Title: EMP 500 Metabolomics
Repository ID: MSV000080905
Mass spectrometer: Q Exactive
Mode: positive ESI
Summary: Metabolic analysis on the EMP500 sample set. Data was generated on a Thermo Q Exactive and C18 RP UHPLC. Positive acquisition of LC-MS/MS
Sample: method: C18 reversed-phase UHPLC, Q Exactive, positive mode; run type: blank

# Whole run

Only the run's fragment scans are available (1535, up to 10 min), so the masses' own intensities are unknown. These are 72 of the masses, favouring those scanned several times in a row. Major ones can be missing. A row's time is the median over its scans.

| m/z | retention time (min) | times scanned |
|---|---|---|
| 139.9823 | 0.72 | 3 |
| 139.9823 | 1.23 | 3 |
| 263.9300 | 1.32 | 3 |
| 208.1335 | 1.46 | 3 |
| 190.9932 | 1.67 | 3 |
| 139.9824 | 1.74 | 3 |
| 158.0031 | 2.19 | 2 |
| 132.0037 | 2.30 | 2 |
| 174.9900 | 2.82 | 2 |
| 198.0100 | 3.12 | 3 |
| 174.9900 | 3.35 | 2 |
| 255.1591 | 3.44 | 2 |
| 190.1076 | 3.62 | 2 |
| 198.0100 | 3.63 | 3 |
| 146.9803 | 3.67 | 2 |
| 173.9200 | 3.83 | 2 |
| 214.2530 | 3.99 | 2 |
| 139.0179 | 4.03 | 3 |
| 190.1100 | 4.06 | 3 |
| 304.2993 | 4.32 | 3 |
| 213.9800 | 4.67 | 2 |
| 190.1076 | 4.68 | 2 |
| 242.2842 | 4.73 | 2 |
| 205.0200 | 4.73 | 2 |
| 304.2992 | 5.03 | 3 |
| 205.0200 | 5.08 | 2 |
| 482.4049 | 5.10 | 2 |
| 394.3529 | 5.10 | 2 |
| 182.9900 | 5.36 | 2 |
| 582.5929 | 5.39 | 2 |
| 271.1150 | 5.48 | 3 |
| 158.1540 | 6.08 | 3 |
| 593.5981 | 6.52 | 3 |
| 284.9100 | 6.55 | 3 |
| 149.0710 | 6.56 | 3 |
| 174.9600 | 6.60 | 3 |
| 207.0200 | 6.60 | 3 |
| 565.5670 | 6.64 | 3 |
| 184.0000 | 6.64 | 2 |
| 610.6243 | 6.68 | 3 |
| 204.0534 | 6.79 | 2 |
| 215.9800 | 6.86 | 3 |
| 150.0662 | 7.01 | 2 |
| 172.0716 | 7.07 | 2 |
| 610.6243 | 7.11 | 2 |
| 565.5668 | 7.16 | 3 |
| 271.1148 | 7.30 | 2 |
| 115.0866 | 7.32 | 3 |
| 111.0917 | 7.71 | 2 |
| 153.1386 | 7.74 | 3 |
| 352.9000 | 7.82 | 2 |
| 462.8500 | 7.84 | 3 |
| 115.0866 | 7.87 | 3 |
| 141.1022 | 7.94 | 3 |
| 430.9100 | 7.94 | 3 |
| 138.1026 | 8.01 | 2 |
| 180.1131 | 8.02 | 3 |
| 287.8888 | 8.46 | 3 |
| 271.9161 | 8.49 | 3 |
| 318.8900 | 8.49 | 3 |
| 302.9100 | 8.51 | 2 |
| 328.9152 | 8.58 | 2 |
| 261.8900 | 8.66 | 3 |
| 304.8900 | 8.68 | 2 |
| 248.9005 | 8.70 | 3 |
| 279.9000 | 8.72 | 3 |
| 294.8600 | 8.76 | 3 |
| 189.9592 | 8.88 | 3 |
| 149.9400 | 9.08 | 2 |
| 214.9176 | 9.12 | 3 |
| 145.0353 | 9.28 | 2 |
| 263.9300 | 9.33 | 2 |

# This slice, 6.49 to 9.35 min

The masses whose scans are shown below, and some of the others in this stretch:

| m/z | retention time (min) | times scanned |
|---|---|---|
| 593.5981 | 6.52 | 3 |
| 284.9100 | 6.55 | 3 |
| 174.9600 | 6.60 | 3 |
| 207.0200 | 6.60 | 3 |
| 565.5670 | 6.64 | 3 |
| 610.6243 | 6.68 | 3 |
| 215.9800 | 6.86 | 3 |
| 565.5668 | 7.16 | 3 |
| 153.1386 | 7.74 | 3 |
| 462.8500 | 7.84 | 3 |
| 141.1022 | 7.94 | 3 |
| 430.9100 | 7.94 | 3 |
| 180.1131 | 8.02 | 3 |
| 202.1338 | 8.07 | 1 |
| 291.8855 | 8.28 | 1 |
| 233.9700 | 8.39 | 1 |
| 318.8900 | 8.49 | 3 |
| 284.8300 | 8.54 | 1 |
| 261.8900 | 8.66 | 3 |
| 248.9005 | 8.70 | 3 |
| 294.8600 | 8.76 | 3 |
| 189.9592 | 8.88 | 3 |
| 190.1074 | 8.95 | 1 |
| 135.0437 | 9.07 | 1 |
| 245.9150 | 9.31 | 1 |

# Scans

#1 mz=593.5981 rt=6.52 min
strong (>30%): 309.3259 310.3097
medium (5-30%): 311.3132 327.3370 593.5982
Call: Composition C38H77N2O2+; not identified further. Estimated probability 1.00. Likely class: Fatty Acyls.
Fragment ions: m/z 309.3259 C20H41N2+; m/z 310.3097 C20H40NO+; m/z 327.3370 C20H43N2O+; m/z 593.5982 C38H77N2O2+ precursor

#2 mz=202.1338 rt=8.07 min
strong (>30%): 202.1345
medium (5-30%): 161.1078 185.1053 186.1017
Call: Composition C12H16N3+; not identified further. Estimated probability 0.99.
Fragment ions: m/z 161.1078 C10H13N2+ loss of C2H3N; m/z 186.1017 C11H12N3+ loss of CH4; m/z 202.1345 C12H16N3+ precursor

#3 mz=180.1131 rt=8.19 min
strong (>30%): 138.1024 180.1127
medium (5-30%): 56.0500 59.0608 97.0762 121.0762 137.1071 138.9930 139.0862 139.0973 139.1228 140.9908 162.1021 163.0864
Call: Composition C9H14N3O+; not identified further. Estimated probability 0.99.
Fragment ions: m/z 56.0500 C3H6N+ loss of C6H8N2O; m/z 59.0608 C2H7N2+ loss of C7H7NO; m/z 97.0762 C5H9N2+ loss of C4H5NO; m/z 121.0762 C7H9N2+ loss of C2H5NO; m/z 137.1071 C8H13N2+ loss of HNCO; m/z 138.1024 C7H12N3+ loss of C2H2O; m/z 139.0862 C7H11N2O+ loss of C2H3N; m/z 162.1021 C9H12N3+ loss of H2O; m/z 163.0864 C9H11N2O+ loss of NH3; m/z 180.1127 C9H14N3O+ precursor

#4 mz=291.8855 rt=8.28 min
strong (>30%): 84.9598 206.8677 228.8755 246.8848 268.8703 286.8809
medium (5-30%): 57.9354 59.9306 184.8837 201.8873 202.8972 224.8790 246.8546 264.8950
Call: Likely inorganic or metal-containing ion. Estimated probability 0.80.

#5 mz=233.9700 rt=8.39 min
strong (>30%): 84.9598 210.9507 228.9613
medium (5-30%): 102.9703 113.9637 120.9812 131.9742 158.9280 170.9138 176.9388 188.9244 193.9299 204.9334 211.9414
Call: Likely inorganic or metal-containing ion. Estimated probability 0.80.

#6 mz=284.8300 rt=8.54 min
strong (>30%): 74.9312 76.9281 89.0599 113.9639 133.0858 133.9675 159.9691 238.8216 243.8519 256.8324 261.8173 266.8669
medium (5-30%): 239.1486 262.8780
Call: Likely inorganic or metal-containing ion. Estimated probability 0.80.

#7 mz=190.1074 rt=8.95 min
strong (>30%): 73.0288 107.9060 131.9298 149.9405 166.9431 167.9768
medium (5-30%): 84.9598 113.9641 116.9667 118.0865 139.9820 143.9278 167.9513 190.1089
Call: Best ion formula, uncertain: C8H16NO4+. Some main peaks are unassigned, so the spectrum may be mixed.

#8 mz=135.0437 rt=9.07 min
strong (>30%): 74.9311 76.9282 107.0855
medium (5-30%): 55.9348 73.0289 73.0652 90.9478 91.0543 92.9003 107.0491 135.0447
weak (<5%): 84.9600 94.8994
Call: Best ion formula, uncertain: C8H7O2+. Possibly formed in the source. Some main peaks are unassigned, so the spectrum may be mixed.

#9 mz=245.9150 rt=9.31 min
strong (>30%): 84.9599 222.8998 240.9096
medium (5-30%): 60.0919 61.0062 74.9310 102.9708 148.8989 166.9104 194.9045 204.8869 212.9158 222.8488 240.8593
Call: Likely inorganic or metal-containing ion. Estimated probability 0.80.

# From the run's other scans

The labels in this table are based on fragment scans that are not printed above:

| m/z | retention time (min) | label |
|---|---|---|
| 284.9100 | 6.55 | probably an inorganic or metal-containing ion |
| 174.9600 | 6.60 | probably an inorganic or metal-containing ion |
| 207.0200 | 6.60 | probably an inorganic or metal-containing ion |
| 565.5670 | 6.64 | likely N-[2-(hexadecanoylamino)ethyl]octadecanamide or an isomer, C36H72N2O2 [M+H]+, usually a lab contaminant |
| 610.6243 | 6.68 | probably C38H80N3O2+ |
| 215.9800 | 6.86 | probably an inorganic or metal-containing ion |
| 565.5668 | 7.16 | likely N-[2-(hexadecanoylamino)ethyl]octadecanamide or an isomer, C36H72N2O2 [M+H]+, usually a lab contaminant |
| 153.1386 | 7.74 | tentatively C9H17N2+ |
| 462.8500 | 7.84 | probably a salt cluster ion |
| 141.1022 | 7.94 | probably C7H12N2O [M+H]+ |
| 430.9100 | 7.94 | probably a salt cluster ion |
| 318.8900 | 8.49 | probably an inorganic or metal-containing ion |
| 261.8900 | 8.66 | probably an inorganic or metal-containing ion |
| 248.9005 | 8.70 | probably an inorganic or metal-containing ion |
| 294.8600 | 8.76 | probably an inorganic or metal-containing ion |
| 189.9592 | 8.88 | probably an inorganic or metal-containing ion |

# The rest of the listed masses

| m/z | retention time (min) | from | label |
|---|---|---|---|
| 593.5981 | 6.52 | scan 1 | C38H77N2O2+ |
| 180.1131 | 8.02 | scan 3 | C9H14N3O+ |
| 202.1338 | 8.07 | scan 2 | C12H16N3+ |
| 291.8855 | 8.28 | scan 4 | probably an inorganic or metal-containing ion |
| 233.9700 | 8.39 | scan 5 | probably an inorganic or metal-containing ion |
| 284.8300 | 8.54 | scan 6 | probably an inorganic or metal-containing ion |
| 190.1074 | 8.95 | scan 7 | tentatively C8H16NO4+ (the spectrum may be mixed) |
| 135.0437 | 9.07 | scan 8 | tentatively C8H7O2+ (the spectrum may be mixed) |
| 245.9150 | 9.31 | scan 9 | probably an inorganic or metal-containing ion |